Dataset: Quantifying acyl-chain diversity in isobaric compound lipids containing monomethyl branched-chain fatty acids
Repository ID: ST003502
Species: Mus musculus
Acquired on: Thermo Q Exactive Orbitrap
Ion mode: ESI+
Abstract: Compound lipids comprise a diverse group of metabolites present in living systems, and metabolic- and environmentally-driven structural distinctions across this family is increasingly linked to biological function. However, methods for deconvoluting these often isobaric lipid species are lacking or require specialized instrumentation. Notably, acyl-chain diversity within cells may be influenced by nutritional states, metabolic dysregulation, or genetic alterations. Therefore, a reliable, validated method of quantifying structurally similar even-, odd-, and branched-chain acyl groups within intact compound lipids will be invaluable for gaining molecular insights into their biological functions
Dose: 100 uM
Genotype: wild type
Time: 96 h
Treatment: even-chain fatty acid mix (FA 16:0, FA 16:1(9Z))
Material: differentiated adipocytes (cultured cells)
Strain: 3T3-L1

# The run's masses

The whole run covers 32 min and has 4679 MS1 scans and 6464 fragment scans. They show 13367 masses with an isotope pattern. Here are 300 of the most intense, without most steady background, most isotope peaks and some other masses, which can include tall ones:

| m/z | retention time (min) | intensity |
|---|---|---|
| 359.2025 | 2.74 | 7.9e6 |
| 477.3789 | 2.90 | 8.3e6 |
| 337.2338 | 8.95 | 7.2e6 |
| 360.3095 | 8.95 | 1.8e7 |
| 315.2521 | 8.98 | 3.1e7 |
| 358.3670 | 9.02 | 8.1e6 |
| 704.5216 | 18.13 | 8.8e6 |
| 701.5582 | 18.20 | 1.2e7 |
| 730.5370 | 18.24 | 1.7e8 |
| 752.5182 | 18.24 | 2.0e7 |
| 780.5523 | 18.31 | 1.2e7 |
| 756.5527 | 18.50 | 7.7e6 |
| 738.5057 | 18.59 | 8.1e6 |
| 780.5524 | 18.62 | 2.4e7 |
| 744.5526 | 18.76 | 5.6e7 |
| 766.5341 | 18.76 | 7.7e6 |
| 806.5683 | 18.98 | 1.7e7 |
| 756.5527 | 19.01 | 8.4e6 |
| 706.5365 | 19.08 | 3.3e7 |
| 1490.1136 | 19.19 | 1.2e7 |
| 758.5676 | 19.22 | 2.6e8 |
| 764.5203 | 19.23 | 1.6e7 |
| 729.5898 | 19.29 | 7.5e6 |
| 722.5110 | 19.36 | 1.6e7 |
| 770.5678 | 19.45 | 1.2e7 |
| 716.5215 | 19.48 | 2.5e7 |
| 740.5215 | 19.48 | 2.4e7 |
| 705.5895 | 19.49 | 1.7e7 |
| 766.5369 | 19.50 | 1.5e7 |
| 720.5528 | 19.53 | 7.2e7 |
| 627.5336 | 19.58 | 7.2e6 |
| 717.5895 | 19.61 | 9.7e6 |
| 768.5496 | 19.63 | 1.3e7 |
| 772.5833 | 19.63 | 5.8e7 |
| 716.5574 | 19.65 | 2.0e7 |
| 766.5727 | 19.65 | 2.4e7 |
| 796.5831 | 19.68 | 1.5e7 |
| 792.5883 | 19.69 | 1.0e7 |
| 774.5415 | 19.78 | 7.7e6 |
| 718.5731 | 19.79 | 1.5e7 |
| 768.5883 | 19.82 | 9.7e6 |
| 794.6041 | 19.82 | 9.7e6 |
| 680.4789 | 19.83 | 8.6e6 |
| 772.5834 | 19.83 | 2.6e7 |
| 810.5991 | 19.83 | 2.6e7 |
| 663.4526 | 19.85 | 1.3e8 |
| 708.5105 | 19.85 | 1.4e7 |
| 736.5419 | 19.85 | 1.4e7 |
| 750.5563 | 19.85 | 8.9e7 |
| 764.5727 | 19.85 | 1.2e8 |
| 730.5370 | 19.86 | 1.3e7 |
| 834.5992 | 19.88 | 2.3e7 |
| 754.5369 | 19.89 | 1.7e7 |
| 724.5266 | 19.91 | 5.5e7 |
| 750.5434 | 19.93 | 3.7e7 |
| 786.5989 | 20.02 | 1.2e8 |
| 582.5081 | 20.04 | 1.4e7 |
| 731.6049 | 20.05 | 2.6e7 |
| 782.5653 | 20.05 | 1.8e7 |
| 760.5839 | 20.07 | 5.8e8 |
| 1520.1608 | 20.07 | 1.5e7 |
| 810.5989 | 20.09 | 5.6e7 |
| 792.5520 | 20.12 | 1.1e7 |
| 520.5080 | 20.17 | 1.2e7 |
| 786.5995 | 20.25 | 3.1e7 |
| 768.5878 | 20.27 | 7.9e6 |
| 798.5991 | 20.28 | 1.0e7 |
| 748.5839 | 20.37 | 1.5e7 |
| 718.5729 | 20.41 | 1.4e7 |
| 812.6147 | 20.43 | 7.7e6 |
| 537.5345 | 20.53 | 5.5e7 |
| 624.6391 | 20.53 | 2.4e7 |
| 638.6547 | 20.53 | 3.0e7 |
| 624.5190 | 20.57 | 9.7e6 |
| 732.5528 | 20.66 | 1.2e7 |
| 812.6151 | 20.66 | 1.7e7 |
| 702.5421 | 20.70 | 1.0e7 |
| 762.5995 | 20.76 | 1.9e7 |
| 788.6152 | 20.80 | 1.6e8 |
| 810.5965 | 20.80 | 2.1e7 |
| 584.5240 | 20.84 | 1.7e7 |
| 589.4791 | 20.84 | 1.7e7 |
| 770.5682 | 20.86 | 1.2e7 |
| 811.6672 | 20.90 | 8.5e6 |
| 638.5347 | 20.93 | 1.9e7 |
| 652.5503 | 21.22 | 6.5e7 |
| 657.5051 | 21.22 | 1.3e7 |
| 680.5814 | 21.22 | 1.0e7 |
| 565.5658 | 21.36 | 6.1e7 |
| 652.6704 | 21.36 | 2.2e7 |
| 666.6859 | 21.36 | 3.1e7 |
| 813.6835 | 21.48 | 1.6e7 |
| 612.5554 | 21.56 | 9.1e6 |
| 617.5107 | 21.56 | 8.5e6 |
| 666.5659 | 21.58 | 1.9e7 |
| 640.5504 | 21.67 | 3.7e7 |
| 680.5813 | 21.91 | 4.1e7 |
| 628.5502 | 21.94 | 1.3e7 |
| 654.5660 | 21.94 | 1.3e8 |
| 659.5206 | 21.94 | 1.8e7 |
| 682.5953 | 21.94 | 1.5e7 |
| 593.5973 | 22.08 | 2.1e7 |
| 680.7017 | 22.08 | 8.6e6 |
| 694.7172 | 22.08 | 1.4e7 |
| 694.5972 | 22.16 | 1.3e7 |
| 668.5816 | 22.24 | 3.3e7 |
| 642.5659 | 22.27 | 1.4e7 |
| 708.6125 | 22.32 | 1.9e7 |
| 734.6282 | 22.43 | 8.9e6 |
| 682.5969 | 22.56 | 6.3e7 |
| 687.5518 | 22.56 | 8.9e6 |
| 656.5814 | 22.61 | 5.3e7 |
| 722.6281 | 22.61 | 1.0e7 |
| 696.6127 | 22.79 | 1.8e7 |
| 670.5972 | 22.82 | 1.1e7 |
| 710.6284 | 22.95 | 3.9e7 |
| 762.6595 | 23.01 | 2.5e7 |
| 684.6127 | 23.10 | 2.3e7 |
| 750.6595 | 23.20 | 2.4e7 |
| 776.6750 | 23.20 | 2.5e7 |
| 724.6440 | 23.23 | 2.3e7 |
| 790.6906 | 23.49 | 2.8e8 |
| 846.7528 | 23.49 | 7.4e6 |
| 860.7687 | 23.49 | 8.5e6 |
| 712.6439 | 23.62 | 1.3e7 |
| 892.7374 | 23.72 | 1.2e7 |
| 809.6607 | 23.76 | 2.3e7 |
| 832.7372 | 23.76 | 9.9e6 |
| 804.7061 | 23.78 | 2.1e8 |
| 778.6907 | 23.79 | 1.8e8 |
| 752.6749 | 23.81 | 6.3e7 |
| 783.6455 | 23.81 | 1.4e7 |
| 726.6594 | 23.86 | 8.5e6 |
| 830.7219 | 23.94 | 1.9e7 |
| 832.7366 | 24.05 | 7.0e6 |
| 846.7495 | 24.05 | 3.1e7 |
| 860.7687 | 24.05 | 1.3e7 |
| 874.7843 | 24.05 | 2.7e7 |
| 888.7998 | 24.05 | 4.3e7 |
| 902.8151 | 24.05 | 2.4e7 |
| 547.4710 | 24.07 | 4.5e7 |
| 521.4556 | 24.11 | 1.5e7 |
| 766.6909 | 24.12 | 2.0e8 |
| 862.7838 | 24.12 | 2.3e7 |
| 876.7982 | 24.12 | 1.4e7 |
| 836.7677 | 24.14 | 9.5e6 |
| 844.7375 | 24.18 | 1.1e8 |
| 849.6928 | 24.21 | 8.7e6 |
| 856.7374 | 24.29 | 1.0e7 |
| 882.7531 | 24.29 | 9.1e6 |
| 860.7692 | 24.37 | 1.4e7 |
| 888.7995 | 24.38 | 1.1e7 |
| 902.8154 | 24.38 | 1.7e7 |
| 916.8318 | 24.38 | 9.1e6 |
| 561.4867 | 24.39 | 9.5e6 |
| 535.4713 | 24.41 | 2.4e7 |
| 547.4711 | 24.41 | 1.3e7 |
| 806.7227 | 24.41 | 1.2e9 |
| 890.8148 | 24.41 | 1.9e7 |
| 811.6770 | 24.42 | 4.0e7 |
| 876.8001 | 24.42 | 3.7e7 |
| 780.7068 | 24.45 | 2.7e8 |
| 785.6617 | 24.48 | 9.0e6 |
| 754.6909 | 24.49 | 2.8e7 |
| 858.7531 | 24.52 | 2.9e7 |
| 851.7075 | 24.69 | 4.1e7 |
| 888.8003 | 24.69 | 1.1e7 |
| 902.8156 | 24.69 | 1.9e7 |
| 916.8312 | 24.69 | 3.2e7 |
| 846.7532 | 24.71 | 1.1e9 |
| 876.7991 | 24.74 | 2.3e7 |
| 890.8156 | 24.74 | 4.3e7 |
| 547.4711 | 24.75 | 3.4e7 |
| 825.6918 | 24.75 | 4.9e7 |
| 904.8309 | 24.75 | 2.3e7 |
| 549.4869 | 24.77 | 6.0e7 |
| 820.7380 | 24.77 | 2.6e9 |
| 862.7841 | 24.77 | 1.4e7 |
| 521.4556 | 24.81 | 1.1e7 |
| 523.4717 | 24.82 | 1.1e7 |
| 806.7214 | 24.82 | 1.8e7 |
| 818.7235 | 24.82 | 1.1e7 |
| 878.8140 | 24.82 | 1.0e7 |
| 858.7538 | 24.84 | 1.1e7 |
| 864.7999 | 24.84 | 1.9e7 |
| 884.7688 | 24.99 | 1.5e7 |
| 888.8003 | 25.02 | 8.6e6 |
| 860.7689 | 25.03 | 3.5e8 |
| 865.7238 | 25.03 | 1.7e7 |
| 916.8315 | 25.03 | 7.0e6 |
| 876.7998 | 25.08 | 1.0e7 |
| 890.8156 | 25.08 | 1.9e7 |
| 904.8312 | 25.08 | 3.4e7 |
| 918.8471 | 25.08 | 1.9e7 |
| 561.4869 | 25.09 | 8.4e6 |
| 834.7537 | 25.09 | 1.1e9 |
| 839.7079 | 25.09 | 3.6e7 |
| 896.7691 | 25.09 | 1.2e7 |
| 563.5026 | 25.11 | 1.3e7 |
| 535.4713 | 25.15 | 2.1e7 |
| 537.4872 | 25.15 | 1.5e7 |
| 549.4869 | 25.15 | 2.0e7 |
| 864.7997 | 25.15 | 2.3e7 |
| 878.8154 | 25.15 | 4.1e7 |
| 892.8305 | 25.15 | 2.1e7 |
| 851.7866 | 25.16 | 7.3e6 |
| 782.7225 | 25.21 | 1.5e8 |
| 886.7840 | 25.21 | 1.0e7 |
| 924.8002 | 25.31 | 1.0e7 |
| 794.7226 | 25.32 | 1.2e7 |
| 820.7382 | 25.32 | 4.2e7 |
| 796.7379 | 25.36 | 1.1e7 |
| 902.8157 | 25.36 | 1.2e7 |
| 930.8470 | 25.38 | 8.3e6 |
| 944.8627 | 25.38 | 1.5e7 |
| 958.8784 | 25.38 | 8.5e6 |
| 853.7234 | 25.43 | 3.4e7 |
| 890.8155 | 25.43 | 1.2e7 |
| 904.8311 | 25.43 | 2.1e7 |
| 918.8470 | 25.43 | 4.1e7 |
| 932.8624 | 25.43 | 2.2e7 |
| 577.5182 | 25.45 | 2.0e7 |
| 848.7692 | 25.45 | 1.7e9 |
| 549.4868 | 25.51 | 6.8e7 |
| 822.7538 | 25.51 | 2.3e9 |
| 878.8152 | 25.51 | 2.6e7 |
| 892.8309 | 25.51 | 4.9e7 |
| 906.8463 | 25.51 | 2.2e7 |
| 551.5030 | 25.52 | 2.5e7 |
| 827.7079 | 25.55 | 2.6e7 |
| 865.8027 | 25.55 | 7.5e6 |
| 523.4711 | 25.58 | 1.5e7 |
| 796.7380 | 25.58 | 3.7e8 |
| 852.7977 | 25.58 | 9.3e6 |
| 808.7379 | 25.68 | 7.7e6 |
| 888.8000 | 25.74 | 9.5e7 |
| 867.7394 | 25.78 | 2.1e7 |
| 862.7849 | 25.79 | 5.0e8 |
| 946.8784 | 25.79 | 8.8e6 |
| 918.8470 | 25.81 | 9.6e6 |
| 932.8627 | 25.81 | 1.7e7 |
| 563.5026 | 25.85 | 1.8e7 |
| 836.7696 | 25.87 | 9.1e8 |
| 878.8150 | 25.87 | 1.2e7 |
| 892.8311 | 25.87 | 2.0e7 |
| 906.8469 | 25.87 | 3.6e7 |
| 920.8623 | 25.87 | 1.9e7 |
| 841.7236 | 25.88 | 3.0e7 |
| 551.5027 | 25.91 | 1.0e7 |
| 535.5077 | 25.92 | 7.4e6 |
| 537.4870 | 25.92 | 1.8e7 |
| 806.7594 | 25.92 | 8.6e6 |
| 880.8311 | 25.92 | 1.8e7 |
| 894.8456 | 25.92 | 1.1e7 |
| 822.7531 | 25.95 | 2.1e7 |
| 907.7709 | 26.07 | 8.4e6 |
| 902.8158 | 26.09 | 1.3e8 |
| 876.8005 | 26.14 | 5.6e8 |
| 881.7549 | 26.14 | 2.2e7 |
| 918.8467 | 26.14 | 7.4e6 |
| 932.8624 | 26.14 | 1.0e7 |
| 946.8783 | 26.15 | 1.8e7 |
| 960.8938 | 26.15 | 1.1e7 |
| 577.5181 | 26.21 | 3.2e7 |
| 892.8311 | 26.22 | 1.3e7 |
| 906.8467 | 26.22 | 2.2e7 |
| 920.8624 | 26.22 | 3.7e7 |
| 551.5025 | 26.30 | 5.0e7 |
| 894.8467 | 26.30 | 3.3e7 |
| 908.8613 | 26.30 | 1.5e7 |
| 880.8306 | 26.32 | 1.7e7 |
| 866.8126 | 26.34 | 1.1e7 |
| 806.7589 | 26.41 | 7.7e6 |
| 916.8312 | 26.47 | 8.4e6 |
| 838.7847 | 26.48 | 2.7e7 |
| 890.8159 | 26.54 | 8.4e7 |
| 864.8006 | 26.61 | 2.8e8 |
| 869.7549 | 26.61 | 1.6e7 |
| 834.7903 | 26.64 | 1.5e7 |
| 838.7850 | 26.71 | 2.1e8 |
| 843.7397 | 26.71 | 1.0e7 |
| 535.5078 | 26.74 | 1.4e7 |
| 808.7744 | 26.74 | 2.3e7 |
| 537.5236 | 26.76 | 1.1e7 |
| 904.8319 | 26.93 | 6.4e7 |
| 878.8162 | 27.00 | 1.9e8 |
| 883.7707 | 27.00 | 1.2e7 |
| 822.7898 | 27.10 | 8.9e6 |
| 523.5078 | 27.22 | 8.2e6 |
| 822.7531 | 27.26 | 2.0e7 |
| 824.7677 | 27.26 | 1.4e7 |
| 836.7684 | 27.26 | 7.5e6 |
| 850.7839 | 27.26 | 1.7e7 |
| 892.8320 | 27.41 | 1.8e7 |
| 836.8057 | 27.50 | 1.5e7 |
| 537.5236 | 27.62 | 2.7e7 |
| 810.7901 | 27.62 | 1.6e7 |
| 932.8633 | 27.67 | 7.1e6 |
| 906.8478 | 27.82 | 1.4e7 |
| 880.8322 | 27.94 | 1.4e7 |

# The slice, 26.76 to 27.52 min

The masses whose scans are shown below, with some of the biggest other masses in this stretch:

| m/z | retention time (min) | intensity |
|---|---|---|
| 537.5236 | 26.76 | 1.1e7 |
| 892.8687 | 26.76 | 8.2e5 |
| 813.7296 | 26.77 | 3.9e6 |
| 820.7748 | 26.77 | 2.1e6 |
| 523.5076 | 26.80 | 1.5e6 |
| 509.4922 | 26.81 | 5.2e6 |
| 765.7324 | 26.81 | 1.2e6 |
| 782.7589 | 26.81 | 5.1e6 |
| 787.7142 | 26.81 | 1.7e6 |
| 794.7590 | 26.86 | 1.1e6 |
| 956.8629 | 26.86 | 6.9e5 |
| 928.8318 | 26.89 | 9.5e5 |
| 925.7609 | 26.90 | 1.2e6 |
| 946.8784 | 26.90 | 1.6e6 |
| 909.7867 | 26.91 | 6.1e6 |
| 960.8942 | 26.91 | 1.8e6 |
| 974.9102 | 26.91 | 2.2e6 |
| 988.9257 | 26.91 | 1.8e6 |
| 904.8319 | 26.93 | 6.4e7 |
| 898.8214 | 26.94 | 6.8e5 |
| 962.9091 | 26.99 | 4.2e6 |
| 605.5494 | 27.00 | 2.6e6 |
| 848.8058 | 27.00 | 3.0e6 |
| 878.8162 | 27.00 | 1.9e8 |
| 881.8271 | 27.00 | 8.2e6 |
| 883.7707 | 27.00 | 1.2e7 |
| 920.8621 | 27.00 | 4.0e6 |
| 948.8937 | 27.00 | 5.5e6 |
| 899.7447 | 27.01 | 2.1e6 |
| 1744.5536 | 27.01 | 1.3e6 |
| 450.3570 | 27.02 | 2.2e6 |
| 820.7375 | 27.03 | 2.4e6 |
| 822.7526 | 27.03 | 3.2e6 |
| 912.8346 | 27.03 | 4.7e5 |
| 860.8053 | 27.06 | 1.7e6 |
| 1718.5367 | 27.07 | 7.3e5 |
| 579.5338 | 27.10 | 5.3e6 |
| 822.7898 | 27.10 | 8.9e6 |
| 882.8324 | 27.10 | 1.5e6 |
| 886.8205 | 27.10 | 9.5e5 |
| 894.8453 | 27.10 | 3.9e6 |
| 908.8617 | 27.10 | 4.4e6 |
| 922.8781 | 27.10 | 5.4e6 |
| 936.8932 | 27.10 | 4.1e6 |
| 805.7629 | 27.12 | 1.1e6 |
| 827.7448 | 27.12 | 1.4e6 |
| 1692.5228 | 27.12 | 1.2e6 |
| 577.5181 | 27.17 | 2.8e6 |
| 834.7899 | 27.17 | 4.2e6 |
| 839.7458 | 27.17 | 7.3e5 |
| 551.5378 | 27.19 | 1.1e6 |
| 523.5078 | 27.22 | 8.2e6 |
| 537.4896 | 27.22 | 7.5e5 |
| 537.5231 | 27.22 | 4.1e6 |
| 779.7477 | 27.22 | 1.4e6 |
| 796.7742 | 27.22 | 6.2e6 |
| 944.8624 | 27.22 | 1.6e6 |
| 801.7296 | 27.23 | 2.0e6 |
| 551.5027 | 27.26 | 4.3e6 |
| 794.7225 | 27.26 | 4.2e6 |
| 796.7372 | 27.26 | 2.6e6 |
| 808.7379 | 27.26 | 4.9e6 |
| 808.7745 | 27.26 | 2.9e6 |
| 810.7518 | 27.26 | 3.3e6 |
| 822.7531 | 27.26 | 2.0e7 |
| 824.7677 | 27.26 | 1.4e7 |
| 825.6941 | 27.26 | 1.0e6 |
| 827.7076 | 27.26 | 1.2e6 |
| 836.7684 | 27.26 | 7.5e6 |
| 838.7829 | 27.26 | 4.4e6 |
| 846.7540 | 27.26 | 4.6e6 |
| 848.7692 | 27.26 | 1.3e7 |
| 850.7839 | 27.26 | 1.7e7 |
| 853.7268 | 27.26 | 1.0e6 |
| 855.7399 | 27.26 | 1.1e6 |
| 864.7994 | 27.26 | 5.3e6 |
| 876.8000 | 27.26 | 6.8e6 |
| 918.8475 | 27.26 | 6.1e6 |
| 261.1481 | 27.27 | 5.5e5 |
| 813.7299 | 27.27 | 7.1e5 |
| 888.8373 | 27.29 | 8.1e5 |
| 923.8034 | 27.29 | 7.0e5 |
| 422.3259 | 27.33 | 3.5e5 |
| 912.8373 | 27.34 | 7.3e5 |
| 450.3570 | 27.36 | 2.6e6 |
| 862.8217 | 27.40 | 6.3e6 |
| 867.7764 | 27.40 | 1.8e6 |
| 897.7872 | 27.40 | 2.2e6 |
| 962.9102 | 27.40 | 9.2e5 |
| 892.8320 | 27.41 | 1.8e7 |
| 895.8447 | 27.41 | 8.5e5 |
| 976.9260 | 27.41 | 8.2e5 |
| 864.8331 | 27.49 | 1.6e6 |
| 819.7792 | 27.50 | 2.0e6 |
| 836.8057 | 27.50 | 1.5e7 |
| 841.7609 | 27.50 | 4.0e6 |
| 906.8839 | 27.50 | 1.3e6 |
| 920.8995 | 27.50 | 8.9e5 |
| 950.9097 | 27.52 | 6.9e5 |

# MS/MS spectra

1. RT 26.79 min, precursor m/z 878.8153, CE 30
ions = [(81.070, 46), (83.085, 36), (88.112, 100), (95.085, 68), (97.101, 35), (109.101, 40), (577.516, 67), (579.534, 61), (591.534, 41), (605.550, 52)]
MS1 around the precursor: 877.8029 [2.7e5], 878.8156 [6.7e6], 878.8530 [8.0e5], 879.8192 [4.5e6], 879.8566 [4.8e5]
Composition C55H108NO6+; not identified further.
Fragment ions: 81.070 = C6H9+; 83.085 = C6H11+; 95.085 = C7H11+; 97.101 = C7H13+; 109.101 = C8H13+; 577.516 = C37H69O4+; 579.534 = C37H71O4+; 591.534 = C38H71O4+; 605.550 = C39H73O4+

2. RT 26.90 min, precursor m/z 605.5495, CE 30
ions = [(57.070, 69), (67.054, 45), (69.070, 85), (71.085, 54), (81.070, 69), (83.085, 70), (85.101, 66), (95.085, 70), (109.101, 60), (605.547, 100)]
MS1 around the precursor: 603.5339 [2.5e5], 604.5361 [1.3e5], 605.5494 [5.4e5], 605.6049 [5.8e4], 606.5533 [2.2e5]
Appears at about the same time as scan 1, whose fragments include this mass, so it may be a piece formed before the scan. Without that clue: Tentative composition C39H73O4+. Class: Glycerolipids.
Fragment ions: 57.070 = C4H9+; 67.054 = C5H7+; 69.070 = C5H9+; 71.085 = C5H11+; 81.070 = C6H9+; 83.085 = C6H11+; 85.101 = C6H13+; 95.085 = C7H11+; 109.101 = C8H13+; 605.547 = C39H73O4+ precursor

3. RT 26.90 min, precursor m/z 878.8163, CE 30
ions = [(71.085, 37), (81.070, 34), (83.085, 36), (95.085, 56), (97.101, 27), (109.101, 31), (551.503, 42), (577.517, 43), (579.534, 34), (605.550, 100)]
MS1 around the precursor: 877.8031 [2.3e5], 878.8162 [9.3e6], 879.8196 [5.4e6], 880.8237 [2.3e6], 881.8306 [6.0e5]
Level 3: TG 52:1 | C55H104O6 | [M+NH4]+. Sum composition; the individual chains are not resolved.
Fragment ions: 71.085 = C5H11+; 81.070 = C6H9+; 83.085 = C6H11+; 95.085 = C7H11+; 97.101 = C7H13+; 109.101 = C8H13+; 551.503 = C35H67O4+; 577.517 = C37H69O4+; 579.534 = C37H71O4+; 605.550 = C39H73O4+

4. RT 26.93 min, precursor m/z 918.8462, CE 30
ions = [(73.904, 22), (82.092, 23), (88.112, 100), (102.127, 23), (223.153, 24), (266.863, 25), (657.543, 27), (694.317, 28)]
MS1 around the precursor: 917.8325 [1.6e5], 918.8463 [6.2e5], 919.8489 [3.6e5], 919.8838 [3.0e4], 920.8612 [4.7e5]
Tentative composition C58H112NO6+.
Fragment ions: 223.153 = C10H23O5+

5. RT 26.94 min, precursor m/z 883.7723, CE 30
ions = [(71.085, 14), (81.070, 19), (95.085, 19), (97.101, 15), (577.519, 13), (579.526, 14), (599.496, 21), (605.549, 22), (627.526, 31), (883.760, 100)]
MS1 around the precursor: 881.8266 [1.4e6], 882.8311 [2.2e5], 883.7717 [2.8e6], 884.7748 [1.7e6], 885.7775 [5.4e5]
Comes out with scan 3, and the two masses fit one molecule, C55H104O6, as [M+NH4]+ there and [M+Na]+ here. The ion is then C55H104NaO6+.
Fragment ions: 71.085 = C5H11+; 81.070 = C6H9+; 95.085 = C7H11+; 97.101 = C7H13+; 577.519 = C37H69O4+; 605.549 = C39H73O4+

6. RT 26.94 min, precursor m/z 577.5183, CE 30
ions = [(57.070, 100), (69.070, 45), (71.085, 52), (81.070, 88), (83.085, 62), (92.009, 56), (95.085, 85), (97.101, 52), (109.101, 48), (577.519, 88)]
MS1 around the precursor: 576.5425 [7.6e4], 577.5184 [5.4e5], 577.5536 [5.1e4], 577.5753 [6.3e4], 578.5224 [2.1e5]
Composition C37H69O4+; not identified further.
Fragment ions: 57.070 = C4H9+; 69.070 = C5H9+; 71.085 = C5H11+; 81.070 = C6H9+; 83.085 = C6H11+; 95.085 = C7H11+; 97.101 = C7H13+; 109.101 = C8H13+; 577.519 = C37H69O4+ precursor

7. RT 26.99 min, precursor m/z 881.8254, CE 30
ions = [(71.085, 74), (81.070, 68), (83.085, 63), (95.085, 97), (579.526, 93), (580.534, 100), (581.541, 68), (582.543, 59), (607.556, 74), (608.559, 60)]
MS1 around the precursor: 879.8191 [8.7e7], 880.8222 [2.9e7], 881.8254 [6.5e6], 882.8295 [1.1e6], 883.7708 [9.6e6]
Composition C54H109N2O6+; not identified further. This ion alone may not settle the call.
Fragment ions: 71.085 = C5H11+; 81.070 = C6H9+; 83.085 = C6H11+; 95.085 = C7H11+; 582.543 = C36H72NO4+; 608.559 = C38H74NO4+

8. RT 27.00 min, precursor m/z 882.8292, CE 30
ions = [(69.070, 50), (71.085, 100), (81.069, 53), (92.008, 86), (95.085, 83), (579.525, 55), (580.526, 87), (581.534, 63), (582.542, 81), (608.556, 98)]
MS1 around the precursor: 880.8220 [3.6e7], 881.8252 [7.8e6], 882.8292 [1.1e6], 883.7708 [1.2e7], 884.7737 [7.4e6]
Small ions: 95.085 C7H11+, 81.069 C6H9+, 71.085 C5H11+, 69.070 C5H9+.

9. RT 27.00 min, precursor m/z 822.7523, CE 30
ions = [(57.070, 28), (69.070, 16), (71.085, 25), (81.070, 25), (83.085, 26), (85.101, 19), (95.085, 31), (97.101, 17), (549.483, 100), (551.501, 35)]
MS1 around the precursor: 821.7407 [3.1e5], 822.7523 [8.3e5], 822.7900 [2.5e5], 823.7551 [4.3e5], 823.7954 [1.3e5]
[M+NH4]+ of TG 48:1, C51H96O6 (rule-based lipid annotation).
Fragment ions: 57.070 = C4H9+; 69.070 = C5H9+; 71.085 = C5H11+; 81.070 = C6H9+; 83.085 = C6H11+; 85.101 = C6H13+; 95.085 = C7H11+; 97.101 = C7H13+; 551.501 = C35H67O4+

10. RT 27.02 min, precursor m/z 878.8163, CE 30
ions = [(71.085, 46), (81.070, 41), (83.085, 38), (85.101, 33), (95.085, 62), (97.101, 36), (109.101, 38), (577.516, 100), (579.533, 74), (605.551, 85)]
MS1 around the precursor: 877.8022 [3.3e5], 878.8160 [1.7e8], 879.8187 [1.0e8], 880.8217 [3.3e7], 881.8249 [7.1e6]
[M+NH4]+ of TG 52:1, C55H104O6 (rule-based lipid annotation).
Fragment ions: 71.085 = C5H11+; 81.070 = C6H9+; 83.085 = C6H11+; 85.101 = C6H13+; 95.085 = C7H11+; 97.101 = C7H13+; 109.101 = C8H13+; 577.516 = C37H69O4+; 579.533 = C37H71O4+; 605.551 = C39H73O4+

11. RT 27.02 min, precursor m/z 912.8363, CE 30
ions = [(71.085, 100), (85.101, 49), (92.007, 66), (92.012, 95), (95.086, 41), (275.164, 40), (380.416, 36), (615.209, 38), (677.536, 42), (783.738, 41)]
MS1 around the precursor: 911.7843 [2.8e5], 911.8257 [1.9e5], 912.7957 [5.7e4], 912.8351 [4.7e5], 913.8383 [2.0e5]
Composition C59H110NO5+; not identified further. This ion alone may not settle the call.
Fragment ions: 71.085 = C5H11+; 85.101 = C6H13+; 95.086 = C7H11+; 783.738 = C56H95O+

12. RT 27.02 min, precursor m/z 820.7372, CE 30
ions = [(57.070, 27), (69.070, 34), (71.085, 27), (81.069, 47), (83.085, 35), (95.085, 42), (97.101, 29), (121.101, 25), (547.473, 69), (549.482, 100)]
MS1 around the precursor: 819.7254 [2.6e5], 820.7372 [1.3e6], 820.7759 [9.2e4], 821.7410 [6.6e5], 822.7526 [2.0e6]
Composition C51H98NO6+; not identified further.
Fragment ions: 57.070 = C4H9+; 69.070 = C5H9+; 71.085 = C5H11+; 81.069 = C6H9+; 83.085 = C6H11+; 95.085 = C7H11+; 97.101 = C7H13+; 121.101 = C9H13+; 547.473 = C35H63O4+

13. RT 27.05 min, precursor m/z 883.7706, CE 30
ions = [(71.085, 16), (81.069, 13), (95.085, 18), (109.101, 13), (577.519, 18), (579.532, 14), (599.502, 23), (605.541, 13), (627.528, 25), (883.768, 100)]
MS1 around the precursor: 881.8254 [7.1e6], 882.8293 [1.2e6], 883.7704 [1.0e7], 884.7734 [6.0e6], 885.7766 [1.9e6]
Appears at about the same time as scan 3, and the two masses fit one molecule, C55H104O6, as [M+NH4]+ there and [M+Na]+ here. The ion is then C55H104NaO6+.
Fragment ions: 71.085 = C5H11+; 81.069 = C6H9+; 95.085 = C7H11+; 109.101 = C8H13+; 577.519 = C37H69O4+; 883.768 = C55H104NaO6+ precursor

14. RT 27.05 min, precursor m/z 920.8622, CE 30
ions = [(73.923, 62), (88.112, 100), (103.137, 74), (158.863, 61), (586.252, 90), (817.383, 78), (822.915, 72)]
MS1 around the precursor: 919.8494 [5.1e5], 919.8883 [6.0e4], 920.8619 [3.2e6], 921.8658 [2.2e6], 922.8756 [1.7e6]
Tentative composition C58H114NO6+. Some main peaks are unassigned, so the spectrum may be mixed.

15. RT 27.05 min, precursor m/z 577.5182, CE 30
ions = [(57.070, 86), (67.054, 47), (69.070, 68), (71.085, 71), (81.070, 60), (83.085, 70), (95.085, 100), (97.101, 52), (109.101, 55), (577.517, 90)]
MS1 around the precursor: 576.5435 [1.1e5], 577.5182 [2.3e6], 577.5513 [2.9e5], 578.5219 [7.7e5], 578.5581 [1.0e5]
Composition C37H69O4+; not identified further.
Fragment ions: 57.070 = C4H9+; 67.054 = C5H7+; 69.070 = C5H9+; 71.085 = C5H11+; 81.070 = C6H9+; 83.085 = C6H11+; 95.085 = C7H11+; 97.101 = C7H13+; 109.101 = C8H13+; 577.517 = C37H69O4+ precursor

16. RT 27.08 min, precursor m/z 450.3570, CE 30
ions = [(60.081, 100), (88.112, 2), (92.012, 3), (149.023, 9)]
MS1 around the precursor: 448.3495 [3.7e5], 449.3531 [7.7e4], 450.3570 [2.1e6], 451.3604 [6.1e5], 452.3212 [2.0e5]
Composition C27H48NO4+; not identified further.
Fragment ions: 60.081 = C3H10N+; 149.023 = C8H5O3+

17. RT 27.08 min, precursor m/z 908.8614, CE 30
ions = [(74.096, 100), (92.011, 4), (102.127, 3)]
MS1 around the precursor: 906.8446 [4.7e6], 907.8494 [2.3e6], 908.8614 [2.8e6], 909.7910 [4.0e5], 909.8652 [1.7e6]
Composition C57H114NO6+; not identified further.

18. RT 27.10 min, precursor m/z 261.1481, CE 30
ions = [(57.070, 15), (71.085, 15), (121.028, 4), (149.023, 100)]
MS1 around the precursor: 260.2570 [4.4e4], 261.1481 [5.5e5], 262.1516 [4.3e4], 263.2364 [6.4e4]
Composition C16H21O3+; not identified further.
Fragment ions: 57.070 = C4H9+; 71.085 = C5H11+; 149.023 = C8H5O3+

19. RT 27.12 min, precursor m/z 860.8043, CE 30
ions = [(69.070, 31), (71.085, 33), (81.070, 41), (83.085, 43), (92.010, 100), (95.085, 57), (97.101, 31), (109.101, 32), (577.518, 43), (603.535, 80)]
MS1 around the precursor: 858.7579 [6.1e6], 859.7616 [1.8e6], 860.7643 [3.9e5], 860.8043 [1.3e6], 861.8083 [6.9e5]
Tentative composition C55H106NO5+.
Fragment ions: 69.070 = C5H9+; 71.085 = C5H11+; 81.070 = C6H9+; 83.085 = C6H11+; 95.085 = C7H11+; 97.101 = C7H13+; 109.101 = C8H13+; 577.518 = C37H69O4+

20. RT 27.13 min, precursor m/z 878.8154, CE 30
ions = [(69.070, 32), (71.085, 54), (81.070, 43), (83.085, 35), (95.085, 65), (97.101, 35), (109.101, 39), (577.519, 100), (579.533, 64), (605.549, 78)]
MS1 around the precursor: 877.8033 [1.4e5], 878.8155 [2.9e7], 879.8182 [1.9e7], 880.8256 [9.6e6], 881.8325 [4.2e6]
triacylglycerol; TG 52:1; C55H104O6; [M+NH4]+. Only the total of carbons and double bonds is known.
Fragment ions: 69.070 = C5H9+; 71.085 = C5H11+; 81.070 = C6H9+; 83.085 = C6H11+; 95.085 = C7H11+; 97.101 = C7H13+; 109.101 = C8H13+; 577.519 = C37H69O4+; 579.533 = C37H71O4+; 605.549 = C39H73O4+

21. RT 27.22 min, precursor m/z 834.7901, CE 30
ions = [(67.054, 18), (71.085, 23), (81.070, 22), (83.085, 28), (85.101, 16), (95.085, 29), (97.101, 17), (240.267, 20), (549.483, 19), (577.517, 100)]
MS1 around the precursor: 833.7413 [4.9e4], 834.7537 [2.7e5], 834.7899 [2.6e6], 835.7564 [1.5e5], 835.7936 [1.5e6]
Composition C53H104NO5+; not identified further. Class: Glycerolipids.
Fragment ions: 67.054 = C5H7+; 71.085 = C5H11+; 81.070 = C6H9+; 83.085 = C6H11+; 85.101 = C6H13+; 95.085 = C7H11+; 97.101 = C7H13+; 240.267 = C16H34N+; 577.517 = C37H69O4+

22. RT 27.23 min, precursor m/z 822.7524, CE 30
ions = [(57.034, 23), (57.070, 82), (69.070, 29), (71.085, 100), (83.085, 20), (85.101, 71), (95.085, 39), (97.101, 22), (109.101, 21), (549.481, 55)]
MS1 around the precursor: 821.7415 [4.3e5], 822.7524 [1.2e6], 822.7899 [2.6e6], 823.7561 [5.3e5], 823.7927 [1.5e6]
Tentative composition C51H100NO6+.
Fragment ions: 57.034 = C3H5O+; 57.070 = C4H9+; 69.070 = C5H9+; 71.085 = C5H11+; 83.085 = C6H11+; 85.101 = C6H13+; 95.085 = C7H11+; 97.101 = C7H13+; 109.101 = C8H13+

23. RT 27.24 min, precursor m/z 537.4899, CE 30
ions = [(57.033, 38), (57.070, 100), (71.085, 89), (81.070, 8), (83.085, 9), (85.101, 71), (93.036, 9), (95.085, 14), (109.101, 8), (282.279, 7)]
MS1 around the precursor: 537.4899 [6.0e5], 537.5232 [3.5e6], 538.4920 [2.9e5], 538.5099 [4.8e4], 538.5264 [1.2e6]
Small ions: 109.101 C8H13+, 95.085 C7H11+, 85.101 C6H13+, 83.085 C6H11+, 81.070 C6H9+, 71.085 C5H11+, 57.070 C4H9+, 57.033 C3H5O+. The spectrum may be mixed.

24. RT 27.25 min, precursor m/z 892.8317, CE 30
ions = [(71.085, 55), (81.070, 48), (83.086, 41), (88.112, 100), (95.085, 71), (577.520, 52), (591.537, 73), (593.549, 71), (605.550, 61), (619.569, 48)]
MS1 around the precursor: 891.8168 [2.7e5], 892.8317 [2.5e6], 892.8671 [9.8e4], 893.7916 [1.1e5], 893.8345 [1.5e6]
Composition C56H110NO6+; not identified further.
Fragment ions: 71.085 = C5H11+; 81.070 = C6H9+; 83.086 = C6H11+; 95.085 = C7H11+; 593.549 = C38H73O4+; 605.550 = C39H73O4+

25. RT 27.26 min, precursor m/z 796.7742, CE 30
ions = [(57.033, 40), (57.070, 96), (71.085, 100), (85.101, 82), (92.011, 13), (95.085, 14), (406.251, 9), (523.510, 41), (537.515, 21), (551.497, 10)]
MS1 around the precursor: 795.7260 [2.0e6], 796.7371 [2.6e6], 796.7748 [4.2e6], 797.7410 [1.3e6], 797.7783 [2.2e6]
C50H102NO5+; most likely C50H98O5 as [M+NH4]+. No structure assigned.
Fragment ions: 57.033 = C3H5O+; 57.070 = C4H9+; 71.085 = C5H11+; 85.101 = C6H13+; 95.085 = C7H11+

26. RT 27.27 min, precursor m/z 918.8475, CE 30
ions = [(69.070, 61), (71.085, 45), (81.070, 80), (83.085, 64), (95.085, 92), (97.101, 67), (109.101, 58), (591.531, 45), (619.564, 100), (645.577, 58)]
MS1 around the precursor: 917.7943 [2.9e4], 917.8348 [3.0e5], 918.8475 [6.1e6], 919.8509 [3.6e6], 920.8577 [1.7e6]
Composition C58H112NO6+; not identified further.
Fragment ions: 69.070 = C5H9+; 71.085 = C5H11+; 81.070 = C6H9+; 83.085 = C6H11+; 95.085 = C7H11+; 97.101 = C7H13+; 109.101 = C8H13+; 591.531 = C38H71O4+; 619.564 = C40H75O4+

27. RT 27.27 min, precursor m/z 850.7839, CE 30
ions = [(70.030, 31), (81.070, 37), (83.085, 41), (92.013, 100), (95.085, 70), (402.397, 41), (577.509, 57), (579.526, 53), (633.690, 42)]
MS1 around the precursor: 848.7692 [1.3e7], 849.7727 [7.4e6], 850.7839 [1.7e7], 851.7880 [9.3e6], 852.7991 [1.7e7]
Composition C53H104NO6+; not identified further.
Fragment ions: 81.070 = C6H9+; 83.085 = C6H11+; 95.085 = C7H11+; 633.690 = C44H89O+

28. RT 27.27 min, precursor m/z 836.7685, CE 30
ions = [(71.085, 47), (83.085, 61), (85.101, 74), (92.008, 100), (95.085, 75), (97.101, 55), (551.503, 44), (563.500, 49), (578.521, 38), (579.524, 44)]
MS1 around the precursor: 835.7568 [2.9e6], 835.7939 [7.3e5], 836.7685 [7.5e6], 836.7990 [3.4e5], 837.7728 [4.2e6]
Level 3: TG 49:1 | C52H98O6 | [M+NH4]+. Only the total of carbons and double bonds is known.
Fragment ions: 71.085 = C5H11+; 83.085 = C6H11+; 85.101 = C6H13+; 95.085 = C7H11+; 97.101 = C7H13+; 551.503 = C35H67O4+

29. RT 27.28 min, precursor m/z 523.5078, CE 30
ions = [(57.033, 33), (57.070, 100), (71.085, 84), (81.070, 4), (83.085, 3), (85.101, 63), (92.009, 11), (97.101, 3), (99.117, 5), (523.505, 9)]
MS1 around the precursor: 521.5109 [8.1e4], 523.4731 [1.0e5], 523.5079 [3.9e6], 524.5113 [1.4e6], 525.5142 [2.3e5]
Tentative composition C34H67O3+.
Fragment ions: 57.033 = C3H5O+; 57.070 = C4H9+; 71.085 = C5H11+; 85.101 = C6H13+; 99.117 = C7H15+; 523.505 = C34H67O3+ precursor

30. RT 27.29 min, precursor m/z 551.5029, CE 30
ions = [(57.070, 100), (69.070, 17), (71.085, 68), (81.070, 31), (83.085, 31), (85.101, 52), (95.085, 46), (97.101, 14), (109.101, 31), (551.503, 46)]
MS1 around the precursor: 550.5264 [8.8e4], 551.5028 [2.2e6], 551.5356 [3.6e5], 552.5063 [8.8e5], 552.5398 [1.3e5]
Composition C35H67O4+; not identified further.
Fragment ions: 57.070 = C4H9+; 69.070 = C5H9+; 71.085 = C5H11+; 81.070 = C6H9+; 83.085 = C6H11+; 85.101 = C6H13+; 95.085 = C7H11+; 97.101 = C7H13+; 109.101 = C8H13+; 551.503 = C35H67O4+ precursor

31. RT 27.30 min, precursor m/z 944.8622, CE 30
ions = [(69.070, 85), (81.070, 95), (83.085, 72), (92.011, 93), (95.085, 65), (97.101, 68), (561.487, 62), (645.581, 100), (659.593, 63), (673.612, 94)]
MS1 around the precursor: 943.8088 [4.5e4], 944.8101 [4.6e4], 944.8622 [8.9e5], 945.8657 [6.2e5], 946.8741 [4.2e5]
Composition C60H114NO6+; not identified further.
Fragment ions: 69.070 = C5H9+; 81.070 = C6H9+; 83.085 = C6H11+; 95.085 = C7H11+; 97.101 = C7H13+; 561.487 = C36H65O4+; 645.581 = C42H77O4+; 659.593 = C43H79O4+; 673.612 = C44H81O4+

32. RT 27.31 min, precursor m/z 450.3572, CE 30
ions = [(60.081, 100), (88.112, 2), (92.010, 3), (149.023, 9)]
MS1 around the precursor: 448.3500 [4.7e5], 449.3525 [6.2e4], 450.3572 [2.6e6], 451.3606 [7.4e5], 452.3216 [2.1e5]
Composition C27H48NO4+; not identified further.
Fragment ions: 60.081 = C3H10N+; 149.023 = C8H5O3+

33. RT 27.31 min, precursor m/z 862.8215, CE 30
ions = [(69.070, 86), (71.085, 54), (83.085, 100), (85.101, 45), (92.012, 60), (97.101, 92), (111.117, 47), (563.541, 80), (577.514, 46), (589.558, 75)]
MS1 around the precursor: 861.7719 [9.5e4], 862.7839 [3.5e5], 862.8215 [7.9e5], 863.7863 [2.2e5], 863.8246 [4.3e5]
Composition C55H108NO5+; not identified further. Class: Glycerolipids.
Fragment ions: 69.070 = C5H9+; 71.085 = C5H11+; 83.085 = C6H11+; 85.101 = C6H13+; 97.101 = C7H13+; 111.117 = C8H15+

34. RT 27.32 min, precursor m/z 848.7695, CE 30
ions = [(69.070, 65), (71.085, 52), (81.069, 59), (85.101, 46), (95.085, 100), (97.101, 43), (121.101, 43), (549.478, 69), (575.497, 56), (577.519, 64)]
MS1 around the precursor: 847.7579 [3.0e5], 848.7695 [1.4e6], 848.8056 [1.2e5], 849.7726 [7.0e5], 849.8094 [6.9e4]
Composition C53H102NO6+; not identified further.
Fragment ions: 69.070 = C5H9+; 71.085 = C5H11+; 81.069 = C6H9+; 85.101 = C6H13+; 95.085 = C7H11+; 97.101 = C7H13+; 121.101 = C9H13+; 577.519 = C37H69O4+

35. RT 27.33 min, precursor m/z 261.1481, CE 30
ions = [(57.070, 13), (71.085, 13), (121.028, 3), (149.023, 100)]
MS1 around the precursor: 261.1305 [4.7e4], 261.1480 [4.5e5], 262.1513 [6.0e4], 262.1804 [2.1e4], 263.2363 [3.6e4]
Composition C16H21O3+; not identified further.
Fragment ions: 57.070 = C4H9+; 71.085 = C5H11+; 149.023 = C8H5O3+

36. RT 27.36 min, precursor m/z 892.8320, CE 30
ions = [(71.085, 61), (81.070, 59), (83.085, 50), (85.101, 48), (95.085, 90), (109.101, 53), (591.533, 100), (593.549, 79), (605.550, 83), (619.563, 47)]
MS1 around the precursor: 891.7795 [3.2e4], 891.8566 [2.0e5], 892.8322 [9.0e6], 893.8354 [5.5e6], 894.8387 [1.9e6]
Level 3: TG 53:1 | C56H106O6 | [M+NH4]+. Sum composition; the individual chains are not resolved.
Fragment ions: 71.085 = C5H11+; 81.070 = C6H9+; 83.085 = C6H11+; 85.101 = C6H13+; 95.085 = C7H11+; 109.101 = C8H13+; 591.533 = C38H71O4+; 593.549 = C38H73O4+; 605.550 = C39H73O4+; 619.563 = C40H75O4+

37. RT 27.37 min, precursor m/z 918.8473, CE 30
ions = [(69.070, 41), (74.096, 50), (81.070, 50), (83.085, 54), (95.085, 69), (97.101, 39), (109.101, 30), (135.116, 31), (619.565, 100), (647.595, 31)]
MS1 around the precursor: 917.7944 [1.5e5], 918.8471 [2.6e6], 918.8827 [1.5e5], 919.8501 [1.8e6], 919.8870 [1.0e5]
Composition C58H112NO6+; not identified further. Class: Glycerolipids.
Fragment ions: 69.070 = C5H9+; 81.070 = C6H9+; 83.085 = C6H11+; 95.085 = C7H11+; 97.101 = C7H13+; 109.101 = C8H13+; 135.116 = C10H15+; 619.565 = C40H75O4+; 647.595 = C42H79O4+

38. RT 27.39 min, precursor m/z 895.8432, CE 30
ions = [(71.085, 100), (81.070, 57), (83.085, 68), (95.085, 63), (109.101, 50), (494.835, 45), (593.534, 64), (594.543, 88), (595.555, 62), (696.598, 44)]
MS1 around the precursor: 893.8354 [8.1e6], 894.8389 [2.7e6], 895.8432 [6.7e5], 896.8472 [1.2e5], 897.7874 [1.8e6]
Composition C55H111N2O6+; not identified further. This ion alone may not settle the call.
Fragment ions: 71.085 = C5H11+; 81.070 = C6H9+; 83.085 = C6H11+; 95.085 = C7H11+; 109.101 = C8H13+; 594.543 = C37H72NO4+

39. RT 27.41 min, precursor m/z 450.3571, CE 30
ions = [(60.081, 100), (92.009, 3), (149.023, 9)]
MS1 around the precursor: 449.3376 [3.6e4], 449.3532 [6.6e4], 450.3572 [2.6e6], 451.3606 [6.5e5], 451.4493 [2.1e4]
Composition C27H48NO4+; not identified further.
Fragment ions: 60.081 = C3H10N+; 149.023 = C8H5O3+

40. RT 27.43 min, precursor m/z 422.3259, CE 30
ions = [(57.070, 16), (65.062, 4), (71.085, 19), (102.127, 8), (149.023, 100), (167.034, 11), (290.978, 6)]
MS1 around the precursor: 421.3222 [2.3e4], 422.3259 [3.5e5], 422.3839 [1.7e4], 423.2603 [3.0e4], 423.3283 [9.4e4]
C25H44NO4+; most likely C25H40O4 as [M+NH4]+. No structure assigned.
Fragment ions: 57.070 = C4H9+; 71.085 = C5H11+; 149.023 = C8H5O3+; 167.034 = C8H7O4+

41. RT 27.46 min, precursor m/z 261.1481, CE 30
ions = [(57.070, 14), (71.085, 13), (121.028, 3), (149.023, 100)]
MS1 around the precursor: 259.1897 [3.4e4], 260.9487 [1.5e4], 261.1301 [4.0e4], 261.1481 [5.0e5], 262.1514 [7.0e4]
Composition C16H21O3+; not identified further.
Fragment ions: 57.070 = C4H9+; 71.085 = C5H11+; 149.023 = C8H5O3+

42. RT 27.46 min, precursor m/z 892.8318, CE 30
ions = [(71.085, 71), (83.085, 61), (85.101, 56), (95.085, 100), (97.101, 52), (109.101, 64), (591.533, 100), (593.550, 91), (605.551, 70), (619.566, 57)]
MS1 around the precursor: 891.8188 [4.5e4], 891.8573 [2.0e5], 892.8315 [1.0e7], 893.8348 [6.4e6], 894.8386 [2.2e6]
Composition C56H110NO6+; not identified further.
Fragment ions: 71.085 = C5H11+; 83.085 = C6H11+; 85.101 = C6H13+; 95.085 = C7H11+; 97.101 = C7H13+; 109.101 = C8H13+; 591.533 = C38H71O4+; 593.550 = C38H73O4+; 619.566 = C40H75O4+

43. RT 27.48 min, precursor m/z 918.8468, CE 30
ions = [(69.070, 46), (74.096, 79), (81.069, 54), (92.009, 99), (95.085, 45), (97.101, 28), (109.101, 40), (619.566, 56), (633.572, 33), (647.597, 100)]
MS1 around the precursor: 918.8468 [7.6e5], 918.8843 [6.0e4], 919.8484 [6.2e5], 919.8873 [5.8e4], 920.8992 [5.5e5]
Composition C58H112NO6+; not identified further.
Fragment ions: 69.070 = C5H9+; 81.069 = C6H9+; 95.085 = C7H11+; 97.101 = C7H13+; 109.101 = C8H13+; 619.566 = C40H75O4+; 647.597 = C42H79O4+

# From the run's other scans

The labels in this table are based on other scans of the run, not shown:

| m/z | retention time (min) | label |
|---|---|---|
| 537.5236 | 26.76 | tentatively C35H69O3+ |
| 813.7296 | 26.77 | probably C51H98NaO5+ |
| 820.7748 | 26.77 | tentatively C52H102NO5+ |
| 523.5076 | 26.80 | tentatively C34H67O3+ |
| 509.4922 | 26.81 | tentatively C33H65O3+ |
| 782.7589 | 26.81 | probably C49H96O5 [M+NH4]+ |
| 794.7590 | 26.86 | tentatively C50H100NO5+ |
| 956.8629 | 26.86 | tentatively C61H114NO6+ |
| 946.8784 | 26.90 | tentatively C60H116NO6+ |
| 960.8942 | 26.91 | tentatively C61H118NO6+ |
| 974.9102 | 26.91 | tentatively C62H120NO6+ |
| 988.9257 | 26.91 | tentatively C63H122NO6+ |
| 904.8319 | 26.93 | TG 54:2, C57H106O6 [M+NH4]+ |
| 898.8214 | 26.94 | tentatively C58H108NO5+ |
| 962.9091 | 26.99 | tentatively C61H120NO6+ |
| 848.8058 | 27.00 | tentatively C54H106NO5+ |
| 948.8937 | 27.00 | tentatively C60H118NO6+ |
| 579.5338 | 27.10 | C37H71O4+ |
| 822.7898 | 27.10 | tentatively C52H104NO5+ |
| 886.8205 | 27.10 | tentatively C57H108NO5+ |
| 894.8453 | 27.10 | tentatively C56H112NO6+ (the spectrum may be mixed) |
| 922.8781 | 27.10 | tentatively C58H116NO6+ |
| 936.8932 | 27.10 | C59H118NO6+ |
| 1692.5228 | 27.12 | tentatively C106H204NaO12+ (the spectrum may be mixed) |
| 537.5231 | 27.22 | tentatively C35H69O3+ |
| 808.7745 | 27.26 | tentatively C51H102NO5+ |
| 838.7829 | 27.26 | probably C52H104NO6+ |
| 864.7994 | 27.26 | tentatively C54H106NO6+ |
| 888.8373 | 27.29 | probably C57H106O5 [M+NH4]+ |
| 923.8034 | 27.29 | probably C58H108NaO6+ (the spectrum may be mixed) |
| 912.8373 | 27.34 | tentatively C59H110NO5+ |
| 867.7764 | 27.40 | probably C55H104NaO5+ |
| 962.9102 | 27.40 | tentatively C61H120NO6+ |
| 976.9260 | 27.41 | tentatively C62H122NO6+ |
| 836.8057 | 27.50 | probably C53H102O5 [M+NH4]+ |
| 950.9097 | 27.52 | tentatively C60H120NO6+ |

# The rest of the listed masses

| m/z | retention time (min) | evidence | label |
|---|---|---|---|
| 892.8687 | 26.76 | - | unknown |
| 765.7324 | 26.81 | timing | probably [M+H]+ of the molecule that gives 782.7589 (C49H96O5) |
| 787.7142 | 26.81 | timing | probably [M+Na]+ of the molecule that gives 782.7589 (C49H96O5) |
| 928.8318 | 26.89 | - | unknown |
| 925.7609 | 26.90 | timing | probably [M+K]+ of the molecule that gives 904.8319 (TG 54:2) |
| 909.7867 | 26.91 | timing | probably [M+Na]+ of the molecule that gives 904.8319 (TG 54:2) |
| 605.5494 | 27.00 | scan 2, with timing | C39H73O4+, probably an in-source fragment of the molecule that gives 878.8162 (TG 52:1) |
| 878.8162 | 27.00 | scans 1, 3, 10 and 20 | TG 52:1, C55H104O6 [M+NH4]+ |
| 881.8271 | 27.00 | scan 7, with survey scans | probably an isotope peak of 878.8162, and not the ion that its scan alone suggests |
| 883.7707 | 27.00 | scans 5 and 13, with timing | probably [M+Na]+ of the molecule that gives 878.8162 (TG 52:1) |
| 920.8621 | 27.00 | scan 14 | tentatively C58H114NO6+ (the spectrum may be mixed) |
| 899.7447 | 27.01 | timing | probably [M+K]+ of the molecule that gives 878.8162 (TG 52:1) |
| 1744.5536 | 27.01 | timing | probably [2M+Na]+ of the molecule that gives 878.8162 (TG 52:1) |
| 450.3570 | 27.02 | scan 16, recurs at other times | C27H48NO4+ (perhaps background, or a peak's tail) |
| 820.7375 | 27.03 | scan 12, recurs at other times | C51H98NO6+ (perhaps background, or a peak's tail) |
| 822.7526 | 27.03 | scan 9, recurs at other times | TG 48:1, C51H96O6 [M+NH4]+ (perhaps background, or a peak's tail) |
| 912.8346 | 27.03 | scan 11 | probably C59H110NO5+ |
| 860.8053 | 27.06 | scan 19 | tentatively C55H106NO5+ |
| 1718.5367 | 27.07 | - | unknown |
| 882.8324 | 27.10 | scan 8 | unknown |
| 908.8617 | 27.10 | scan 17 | C57H114NO6+ |
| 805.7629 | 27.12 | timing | probably [M+H]+ of the molecule that gives 822.7898 (tentatively C52H100O5) |
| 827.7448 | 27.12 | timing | probably [M+Na]+ of the molecule that gives 822.7898 (tentatively C52H100O5) |
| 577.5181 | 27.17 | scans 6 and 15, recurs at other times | C37H69O4+ (perhaps background, or a peak's tail) |
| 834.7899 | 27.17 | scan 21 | C53H104NO5+ |
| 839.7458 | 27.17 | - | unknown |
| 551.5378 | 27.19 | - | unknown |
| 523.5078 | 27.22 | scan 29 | tentatively C34H67O3+ |
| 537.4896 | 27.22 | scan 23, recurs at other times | unknown (perhaps background, or a peak's tail) |
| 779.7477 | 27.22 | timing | probably [M+H]+ of the molecule that gives 796.7742 (C50H98O5) |
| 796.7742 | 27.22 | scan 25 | probably C50H98O5 [M+NH4]+ |
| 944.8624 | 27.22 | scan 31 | C60H114NO6+ |
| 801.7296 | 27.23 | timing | probably [M+Na]+ of the molecule that gives 796.7742 (C50H98O5) |
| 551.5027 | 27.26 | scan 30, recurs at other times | C35H67O4+ (perhaps background, or a peak's tail) |
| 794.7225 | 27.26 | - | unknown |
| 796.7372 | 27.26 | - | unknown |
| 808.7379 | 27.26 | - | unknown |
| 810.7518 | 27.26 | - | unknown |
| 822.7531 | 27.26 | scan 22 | tentatively C51H100NO6+ |
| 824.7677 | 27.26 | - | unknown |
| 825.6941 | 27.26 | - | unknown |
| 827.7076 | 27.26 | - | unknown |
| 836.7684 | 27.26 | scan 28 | TG 49:1, C52H98O6 [M+NH4]+ |
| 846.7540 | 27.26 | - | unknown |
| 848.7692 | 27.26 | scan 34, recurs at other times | C53H102NO6+ (perhaps background, or a peak's tail) |
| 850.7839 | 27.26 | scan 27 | C53H104NO6+ |
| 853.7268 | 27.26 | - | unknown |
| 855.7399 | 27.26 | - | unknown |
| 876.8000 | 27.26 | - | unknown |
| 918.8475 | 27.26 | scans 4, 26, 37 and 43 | tentatively C58H112NO6+ |
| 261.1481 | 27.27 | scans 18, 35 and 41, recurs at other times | C16H21O3+ (perhaps background, or a peak's tail) |
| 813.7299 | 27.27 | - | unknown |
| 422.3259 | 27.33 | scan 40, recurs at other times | probably C25H40O4 [M+NH4]+ (perhaps background, or a peak's tail) |
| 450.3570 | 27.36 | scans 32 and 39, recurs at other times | C27H48NO4+ (perhaps background, or a peak's tail) |
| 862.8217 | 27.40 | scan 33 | C55H108NO5+ |
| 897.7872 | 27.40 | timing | probably [M+Na]+ of the molecule that gives 892.8320 (TG 53:1) |
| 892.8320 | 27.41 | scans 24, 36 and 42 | TG 53:1, C56H106O6 [M+NH4]+ |
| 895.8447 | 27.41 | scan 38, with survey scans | probably an isotope peak of 892.8320, and not the ion that its scan alone suggests |
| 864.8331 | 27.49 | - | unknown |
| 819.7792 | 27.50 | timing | probably [M+H]+ of the molecule that gives 836.8057 (C53H102O5) |
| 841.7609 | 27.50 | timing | probably [M+Na]+ of the molecule that gives 836.8057 (C53H102O5) |
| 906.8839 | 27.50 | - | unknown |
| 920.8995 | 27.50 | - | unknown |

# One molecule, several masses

- At 26.81 min, 3 masses probably come from one molecule, C49H96O5: 782.7589 [M+NH4]+, 765.7324 [M+H]+ and 787.7142 [M+Na]+.
- At 26.93 min, 3 masses probably come from one molecule, TG 54:2 (C57H106O6): 904.8319 [M+NH4]+, 909.7867 [M+Na]+ and 925.7609 [M+K]+.
- At 27.00 min, 5 masses probably come from one molecule, TG 52:1 (C55H104O6): 878.8162 [M+NH4]+, 883.7707 [M+Na]+, 899.7447 [M+K]+, 1744.5536 [2M+Na]+ and 605.5494 fragment.
- At 27.10 min, 3 masses probably come from one molecule, C52H100O5: 822.7898 [M+NH4]+, 805.7629 [M+H]+ and 827.7448 [M+Na]+.
- At 27.22 min, 3 masses probably come from one molecule, C50H98O5: 796.7742 [M+NH4]+, 779.7477 [M+H]+ and 801.7296 [M+Na]+.
- At 27.41 min, 2 masses probably come from one molecule, TG 53:1 (C56H106O6): 892.8320 [M+NH4]+ and 897.7872 [M+Na]+.
- At 27.50 min, 3 masses probably come from one molecule, C53H102O5: 836.8057 [M+NH4]+, 819.7792 [M+H]+ and 841.7609 [M+Na]+.